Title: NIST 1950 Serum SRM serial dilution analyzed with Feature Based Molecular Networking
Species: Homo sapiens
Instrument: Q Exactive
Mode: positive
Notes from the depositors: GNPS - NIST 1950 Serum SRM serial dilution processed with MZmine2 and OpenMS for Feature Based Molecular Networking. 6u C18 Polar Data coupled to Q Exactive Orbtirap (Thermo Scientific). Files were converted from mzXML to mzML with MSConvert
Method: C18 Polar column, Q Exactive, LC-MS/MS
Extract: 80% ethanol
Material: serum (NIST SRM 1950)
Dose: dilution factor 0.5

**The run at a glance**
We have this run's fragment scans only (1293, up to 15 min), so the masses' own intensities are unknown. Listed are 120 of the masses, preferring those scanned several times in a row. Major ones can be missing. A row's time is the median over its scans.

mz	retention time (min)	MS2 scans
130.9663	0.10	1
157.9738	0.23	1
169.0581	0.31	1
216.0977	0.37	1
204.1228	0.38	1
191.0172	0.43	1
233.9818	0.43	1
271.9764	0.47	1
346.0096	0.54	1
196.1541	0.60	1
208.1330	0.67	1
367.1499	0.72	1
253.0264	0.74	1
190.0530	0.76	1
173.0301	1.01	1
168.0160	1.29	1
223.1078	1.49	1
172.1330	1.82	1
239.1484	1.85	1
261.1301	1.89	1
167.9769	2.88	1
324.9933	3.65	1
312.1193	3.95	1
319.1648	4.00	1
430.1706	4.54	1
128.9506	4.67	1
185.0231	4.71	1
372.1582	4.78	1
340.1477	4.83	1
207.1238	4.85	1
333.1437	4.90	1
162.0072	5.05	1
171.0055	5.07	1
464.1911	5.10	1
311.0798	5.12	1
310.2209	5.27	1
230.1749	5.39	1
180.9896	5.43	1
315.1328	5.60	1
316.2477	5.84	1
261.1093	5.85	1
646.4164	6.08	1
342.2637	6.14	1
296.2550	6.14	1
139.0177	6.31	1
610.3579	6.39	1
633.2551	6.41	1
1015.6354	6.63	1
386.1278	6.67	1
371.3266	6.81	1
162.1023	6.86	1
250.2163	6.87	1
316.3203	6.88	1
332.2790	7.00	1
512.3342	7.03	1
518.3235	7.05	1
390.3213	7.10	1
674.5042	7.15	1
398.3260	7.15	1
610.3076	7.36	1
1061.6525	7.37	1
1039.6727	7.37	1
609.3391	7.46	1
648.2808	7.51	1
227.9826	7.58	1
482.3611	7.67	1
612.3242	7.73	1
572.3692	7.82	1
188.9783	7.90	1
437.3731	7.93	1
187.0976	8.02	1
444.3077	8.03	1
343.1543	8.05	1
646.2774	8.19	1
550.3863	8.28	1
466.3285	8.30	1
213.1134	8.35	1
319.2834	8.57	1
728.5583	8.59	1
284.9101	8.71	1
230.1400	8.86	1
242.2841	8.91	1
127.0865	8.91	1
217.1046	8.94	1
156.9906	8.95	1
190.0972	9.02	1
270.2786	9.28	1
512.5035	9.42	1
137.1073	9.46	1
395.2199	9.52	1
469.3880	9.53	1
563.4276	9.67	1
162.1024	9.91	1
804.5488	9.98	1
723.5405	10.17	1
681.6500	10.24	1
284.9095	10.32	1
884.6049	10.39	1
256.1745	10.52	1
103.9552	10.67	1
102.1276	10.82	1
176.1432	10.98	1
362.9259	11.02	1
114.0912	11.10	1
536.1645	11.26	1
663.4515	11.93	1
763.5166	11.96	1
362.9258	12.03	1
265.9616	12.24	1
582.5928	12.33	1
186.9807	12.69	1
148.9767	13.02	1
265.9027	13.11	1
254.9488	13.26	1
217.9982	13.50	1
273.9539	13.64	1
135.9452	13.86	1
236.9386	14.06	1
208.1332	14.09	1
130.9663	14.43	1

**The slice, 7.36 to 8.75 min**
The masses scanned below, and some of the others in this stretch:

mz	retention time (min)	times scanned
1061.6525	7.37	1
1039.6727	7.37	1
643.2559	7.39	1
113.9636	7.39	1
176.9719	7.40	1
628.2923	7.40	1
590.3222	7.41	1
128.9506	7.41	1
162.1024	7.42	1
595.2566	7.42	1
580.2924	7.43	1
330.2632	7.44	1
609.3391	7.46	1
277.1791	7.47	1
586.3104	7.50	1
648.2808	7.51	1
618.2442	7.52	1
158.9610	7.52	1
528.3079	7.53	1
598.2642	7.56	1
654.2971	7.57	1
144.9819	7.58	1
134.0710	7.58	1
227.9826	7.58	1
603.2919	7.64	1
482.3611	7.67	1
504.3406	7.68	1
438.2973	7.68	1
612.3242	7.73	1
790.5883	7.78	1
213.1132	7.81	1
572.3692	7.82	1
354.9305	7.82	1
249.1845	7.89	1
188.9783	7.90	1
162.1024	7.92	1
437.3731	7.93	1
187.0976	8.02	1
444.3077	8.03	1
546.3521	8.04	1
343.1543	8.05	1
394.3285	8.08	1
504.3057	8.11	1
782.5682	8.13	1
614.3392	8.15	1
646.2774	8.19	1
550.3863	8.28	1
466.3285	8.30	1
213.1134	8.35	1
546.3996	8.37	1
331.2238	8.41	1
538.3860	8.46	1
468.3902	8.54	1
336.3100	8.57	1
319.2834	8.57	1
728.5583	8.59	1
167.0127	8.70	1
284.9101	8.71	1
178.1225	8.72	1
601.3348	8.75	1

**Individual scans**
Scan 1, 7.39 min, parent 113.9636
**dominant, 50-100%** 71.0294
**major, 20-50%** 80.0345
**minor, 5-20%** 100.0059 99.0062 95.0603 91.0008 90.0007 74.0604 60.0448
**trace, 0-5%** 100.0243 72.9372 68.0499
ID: No formula scored well. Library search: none.

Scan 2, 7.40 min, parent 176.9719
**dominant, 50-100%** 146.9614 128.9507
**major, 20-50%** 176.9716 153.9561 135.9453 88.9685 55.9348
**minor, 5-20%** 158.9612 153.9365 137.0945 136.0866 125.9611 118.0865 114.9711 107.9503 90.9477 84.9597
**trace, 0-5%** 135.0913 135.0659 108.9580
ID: Likely inorganic or metal-containing ion. Confidence 0.80.

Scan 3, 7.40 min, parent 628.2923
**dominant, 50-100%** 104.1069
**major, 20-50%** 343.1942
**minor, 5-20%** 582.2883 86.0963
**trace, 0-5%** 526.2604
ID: Losses from the precursor: CH2O2 to 582.2883. No formula scored well. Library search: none.

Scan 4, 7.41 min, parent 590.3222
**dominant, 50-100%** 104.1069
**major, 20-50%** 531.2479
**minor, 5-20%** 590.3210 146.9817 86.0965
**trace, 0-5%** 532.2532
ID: Losses from the precursor: C3H9N to 531.2479. Assigned product ions: 531.2479 C27H41NaO7P+, 104.1069 C5H14NO+. Tentatively the lipid LPC 22:6 (C30H50NO7P, [M+Na]+). Confidence 0.68.

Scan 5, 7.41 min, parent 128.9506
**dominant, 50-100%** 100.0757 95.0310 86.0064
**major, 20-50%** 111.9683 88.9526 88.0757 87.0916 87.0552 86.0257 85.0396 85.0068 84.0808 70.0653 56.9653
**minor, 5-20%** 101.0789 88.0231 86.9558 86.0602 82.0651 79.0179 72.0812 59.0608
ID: No formula scored well. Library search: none.

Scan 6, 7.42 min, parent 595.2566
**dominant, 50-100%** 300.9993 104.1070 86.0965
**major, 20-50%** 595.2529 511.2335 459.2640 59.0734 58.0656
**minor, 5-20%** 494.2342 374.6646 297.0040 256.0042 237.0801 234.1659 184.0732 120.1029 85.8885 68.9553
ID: No formula scored well. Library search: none.

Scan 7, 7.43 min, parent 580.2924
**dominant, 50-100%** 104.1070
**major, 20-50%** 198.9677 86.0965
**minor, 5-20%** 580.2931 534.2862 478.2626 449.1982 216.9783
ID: Losses from the precursor: CH2O2 to 534.2862. No formula scored well. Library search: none.

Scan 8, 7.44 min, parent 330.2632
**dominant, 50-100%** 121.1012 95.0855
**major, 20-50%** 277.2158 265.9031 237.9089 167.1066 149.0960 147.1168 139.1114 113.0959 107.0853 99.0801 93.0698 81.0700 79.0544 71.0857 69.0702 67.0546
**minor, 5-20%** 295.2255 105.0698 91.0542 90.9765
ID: Losses from the precursor: H2O + NH3 to 295.2255. Fragment formulas: 121.1012 C9H13+, 95.0855 C7H11+, 81.0700 C6H9+. Tentatively CCCCCC1OC1CC1OC1CCCCCCCC(=O)O or a related isomer (C18H32O4, [M+NH4]+). Confidence 0.52.
Possible structures for C18H32O4 [M+NH4]+ (probability):
CCCCCC1OC1CC1OC1CCCCCCCC(=O)O, p=0.41
none of these, p=0.59

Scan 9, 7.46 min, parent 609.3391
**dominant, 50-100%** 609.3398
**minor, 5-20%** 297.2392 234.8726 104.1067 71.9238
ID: The ion is C34H50NaO8+. This ion alone may not settle the call.

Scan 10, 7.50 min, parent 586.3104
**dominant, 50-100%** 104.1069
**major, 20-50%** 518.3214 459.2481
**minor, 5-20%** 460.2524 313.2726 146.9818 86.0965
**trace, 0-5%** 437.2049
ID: No formula scored well. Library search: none.

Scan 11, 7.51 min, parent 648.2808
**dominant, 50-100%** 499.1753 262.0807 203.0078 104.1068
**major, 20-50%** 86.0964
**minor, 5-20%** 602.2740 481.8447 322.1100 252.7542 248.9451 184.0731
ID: Losses from the precursor: CH2O2 to 602.2740. No formula scored well. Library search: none.

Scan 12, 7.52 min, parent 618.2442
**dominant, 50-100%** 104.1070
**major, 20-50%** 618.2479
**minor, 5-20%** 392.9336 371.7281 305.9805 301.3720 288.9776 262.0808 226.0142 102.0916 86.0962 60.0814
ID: No formula scored well. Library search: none.

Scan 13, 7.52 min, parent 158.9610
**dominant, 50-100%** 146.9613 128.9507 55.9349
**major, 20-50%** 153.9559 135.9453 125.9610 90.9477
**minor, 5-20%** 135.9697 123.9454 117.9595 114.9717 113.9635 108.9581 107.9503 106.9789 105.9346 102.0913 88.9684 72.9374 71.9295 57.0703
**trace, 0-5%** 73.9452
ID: Likely inorganic or metal-containing ion. Confidence 0.80.

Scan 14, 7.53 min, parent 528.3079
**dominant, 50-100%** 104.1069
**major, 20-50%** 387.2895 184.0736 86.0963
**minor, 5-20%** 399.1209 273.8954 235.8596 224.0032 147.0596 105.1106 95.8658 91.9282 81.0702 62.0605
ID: Losses from the precursor: C2H8NO4P to 387.2895. Fragments: 184.0736 C5H15NO4P+, 104.1069 C5H14NO+. Ion formula probably C27H47NO7P+. Confidence 0.82.

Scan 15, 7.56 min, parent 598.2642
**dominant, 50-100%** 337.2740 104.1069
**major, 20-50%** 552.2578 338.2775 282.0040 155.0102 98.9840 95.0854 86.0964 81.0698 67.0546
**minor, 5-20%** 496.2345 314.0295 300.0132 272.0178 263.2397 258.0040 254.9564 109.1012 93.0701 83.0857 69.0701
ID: Losses from the precursor: CH2O2 to 552.2578. Ranked ion formulas (unconfirmed): C27H45NNaO10S+, score 0.37. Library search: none.

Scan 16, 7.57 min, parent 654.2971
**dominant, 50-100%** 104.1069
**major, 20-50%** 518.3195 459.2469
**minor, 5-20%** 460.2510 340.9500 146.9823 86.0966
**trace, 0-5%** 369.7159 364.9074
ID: No formula scored well. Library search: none.

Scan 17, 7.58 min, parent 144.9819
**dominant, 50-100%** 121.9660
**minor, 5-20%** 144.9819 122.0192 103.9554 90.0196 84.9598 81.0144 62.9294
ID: Likely inorganic or metal-containing ion. Confidence 0.80.

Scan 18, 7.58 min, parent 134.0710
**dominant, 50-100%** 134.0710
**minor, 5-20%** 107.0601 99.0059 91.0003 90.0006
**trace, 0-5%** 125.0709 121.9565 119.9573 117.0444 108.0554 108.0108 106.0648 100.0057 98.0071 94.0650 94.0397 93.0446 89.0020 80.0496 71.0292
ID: Losses from the precursor: HCN to 107.0601. Peaks explained: 117.0444 C7H5N2+, 108.0554 C5H6N3+, 107.0601 C6H7N2+, 94.0397 C4H4N3+, 93.0446 C5H5N2+, 80.0496 C5H6N+. Ion formula probably C7H8N3+.

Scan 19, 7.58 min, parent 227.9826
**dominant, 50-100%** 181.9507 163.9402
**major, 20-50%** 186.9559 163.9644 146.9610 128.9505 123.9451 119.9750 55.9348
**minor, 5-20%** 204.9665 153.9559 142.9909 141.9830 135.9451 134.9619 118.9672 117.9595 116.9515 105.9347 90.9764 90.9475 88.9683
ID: Likely inorganic or metal-containing ion. Confidence 0.80.

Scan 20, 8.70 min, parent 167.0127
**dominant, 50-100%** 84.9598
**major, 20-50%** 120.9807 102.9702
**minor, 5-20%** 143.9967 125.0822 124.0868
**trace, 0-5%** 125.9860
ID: Likely inorganic or metal-containing ion. Confidence 0.80.

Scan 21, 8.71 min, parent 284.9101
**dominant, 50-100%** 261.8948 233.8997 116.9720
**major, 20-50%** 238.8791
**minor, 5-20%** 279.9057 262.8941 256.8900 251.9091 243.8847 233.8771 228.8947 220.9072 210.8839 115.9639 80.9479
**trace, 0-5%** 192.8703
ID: Likely inorganic or metal-containing ion. Confidence 0.80.

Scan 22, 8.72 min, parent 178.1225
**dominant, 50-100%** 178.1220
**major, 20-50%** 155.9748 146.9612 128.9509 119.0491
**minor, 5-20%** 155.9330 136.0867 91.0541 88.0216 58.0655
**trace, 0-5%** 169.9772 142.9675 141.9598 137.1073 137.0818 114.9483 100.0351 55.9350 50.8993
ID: Losses from the precursor: C3H9N to 119.0491. Assigned product ions: 119.0491 C8H7O+, 91.0541 C7H7+, 58.0655 C3H8N+. The ion is C11H16NO+.

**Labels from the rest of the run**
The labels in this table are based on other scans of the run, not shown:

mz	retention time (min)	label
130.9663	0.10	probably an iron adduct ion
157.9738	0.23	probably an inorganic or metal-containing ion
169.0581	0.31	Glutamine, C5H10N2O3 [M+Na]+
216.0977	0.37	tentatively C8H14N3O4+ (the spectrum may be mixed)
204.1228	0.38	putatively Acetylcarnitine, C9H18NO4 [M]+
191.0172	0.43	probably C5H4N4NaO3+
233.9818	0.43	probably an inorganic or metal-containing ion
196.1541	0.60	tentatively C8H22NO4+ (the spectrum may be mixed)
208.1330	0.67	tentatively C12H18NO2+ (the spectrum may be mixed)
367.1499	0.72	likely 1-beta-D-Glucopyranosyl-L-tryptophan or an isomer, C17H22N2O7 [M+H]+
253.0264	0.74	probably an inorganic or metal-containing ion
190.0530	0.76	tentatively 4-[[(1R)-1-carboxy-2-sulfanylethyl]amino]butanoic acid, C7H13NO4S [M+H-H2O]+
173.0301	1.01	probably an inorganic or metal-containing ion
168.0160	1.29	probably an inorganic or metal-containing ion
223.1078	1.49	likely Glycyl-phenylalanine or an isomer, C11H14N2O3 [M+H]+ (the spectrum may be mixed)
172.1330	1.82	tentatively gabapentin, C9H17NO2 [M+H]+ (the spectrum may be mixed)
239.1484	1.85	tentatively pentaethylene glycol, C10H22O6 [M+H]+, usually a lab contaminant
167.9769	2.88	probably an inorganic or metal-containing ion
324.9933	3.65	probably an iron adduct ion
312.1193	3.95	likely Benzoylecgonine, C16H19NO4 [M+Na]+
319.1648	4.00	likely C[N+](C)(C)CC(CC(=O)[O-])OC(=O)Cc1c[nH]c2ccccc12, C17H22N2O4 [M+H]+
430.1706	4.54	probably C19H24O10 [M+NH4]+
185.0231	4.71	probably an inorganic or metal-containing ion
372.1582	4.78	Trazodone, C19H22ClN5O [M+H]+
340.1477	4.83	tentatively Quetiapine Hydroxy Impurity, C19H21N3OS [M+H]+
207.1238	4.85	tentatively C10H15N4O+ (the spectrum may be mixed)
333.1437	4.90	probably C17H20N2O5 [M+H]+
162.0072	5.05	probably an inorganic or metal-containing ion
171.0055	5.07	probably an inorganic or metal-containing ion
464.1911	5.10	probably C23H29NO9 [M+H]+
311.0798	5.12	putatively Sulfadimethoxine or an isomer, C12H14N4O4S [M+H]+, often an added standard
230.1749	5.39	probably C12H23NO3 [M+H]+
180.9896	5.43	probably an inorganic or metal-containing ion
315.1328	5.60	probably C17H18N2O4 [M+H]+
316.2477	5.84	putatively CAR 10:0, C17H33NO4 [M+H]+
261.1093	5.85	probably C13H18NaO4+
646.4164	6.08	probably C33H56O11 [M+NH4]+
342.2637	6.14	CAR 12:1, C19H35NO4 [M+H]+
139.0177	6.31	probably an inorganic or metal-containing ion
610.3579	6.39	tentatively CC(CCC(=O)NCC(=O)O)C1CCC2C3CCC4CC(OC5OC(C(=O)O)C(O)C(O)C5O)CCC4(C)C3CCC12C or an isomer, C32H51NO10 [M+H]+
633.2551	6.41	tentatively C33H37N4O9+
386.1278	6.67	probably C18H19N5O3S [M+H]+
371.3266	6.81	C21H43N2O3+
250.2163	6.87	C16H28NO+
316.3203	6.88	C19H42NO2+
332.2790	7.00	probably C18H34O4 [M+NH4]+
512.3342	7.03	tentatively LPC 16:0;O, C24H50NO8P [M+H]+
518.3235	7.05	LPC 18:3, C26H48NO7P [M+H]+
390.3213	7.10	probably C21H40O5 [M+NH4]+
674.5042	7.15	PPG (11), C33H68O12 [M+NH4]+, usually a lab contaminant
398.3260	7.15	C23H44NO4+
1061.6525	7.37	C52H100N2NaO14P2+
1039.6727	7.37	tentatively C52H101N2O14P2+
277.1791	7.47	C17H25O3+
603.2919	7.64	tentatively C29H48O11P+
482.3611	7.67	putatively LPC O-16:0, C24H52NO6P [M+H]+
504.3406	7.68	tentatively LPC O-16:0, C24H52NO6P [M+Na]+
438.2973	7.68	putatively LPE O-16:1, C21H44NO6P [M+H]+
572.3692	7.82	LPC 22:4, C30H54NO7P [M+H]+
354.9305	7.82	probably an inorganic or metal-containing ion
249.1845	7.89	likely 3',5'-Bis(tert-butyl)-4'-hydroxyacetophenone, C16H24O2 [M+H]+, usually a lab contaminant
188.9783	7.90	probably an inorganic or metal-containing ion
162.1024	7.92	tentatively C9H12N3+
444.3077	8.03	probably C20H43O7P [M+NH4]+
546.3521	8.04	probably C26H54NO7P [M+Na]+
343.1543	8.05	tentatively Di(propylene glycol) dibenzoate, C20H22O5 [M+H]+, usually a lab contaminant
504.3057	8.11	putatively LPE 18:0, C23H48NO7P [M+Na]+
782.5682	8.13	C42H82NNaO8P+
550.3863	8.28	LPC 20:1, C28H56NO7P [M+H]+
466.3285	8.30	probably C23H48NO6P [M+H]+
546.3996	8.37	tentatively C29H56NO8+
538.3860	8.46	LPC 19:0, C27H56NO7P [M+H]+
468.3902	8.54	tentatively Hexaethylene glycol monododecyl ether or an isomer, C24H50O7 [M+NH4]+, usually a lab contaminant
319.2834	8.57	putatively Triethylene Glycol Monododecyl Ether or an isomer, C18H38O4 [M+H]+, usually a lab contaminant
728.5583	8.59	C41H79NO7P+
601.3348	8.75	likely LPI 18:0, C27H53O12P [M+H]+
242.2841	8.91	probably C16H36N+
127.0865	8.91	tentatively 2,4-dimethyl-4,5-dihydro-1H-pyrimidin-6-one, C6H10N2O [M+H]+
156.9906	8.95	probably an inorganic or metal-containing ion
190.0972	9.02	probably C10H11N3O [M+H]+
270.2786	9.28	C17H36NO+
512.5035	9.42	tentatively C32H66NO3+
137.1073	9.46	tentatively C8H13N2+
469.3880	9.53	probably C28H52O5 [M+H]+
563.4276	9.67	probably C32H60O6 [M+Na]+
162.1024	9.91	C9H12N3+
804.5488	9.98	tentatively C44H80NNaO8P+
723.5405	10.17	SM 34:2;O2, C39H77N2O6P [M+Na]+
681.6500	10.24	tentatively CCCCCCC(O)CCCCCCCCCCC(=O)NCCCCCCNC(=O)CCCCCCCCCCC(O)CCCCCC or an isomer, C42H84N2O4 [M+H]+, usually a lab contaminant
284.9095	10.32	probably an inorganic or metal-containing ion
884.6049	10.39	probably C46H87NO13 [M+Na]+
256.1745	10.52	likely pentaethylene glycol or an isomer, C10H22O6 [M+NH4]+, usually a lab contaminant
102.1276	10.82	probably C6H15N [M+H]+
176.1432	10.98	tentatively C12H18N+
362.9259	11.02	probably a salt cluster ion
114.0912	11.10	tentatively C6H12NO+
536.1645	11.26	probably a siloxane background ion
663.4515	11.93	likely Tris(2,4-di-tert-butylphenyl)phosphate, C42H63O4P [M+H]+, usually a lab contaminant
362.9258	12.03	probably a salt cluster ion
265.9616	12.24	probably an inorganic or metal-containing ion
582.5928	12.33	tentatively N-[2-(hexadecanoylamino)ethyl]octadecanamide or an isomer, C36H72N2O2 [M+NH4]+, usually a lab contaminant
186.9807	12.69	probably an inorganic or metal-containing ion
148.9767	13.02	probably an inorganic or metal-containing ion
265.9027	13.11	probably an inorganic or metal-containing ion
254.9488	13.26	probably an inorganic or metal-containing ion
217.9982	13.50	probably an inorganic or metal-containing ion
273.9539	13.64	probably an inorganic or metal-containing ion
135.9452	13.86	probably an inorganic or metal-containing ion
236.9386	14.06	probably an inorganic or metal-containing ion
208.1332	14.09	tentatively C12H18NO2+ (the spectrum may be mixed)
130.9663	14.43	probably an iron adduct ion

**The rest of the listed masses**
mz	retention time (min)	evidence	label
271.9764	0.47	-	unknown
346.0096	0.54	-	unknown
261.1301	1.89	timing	probably [M+Na]+ of the molecule that gives 239.1484 (tentatively pentaethylene glycol), usually a lab contaminant
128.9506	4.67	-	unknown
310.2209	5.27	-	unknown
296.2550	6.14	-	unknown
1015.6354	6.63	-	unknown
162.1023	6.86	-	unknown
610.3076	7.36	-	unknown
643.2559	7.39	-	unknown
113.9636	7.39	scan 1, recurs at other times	unknown (perhaps background, or a peak's tail)
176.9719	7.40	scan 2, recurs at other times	probably an inorganic or metal-containing ion (perhaps background, or a peak's tail)
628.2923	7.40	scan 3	unknown
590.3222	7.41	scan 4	tentatively LPC 22:6, C30H50NO7P [M+Na]+
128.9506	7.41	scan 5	unknown
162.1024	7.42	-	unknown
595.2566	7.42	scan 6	unknown
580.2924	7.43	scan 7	unknown
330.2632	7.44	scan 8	tentatively CCCCCC1OC1CC1OC1CCCCCCCC(=O)O or an isomer, C18H32O4 [M+NH4]+
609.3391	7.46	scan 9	probably C34H50NaO8+
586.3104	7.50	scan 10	unknown
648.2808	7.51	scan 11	unknown
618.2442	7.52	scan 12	unknown
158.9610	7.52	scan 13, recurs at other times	probably an inorganic or metal-containing ion (perhaps background, or a peak's tail)
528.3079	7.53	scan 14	tentatively C27H47NO7P+
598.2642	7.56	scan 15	unknown
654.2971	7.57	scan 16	unknown
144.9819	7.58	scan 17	probably an inorganic or metal-containing ion
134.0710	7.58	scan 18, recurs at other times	tentatively C7H8N3+ (perhaps background, or a peak's tail)
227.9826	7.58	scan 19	probably an inorganic or metal-containing ion
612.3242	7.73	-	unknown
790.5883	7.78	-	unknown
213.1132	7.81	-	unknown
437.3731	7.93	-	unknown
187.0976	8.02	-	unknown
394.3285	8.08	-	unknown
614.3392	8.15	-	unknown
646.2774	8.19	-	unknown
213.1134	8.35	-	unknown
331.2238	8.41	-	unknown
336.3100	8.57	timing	probably [M+NH4]+ of the molecule that gives 319.2834 (putatively Triethylene Glycol Monododecyl Ether or an isomer), usually a lab contaminant
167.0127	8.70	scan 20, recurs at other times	probably an inorganic or metal-containing ion (perhaps background, or a peak's tail)
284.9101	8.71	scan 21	probably an inorganic or metal-containing ion
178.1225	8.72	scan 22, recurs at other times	probably C11H16NO+ (perhaps background, or a peak's tail)
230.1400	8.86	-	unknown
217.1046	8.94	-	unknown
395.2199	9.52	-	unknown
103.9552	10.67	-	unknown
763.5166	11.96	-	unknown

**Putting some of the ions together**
- At 1.85 min, 2 masses probably come from one molecule, tentatively pentaethylene glycol (C10H22O6), usually a lab contaminant: 239.1484 [M+H]+ and 261.1301 [M+Na]+.
- At 8.57 min, 2 masses probably come from one molecule, putatively Triethylene Glycol Monododecyl Ether or an isomer (C18H38O4), usually a lab contaminant: 319.2834 [M+H]+ and 336.3100 [M+NH4]+.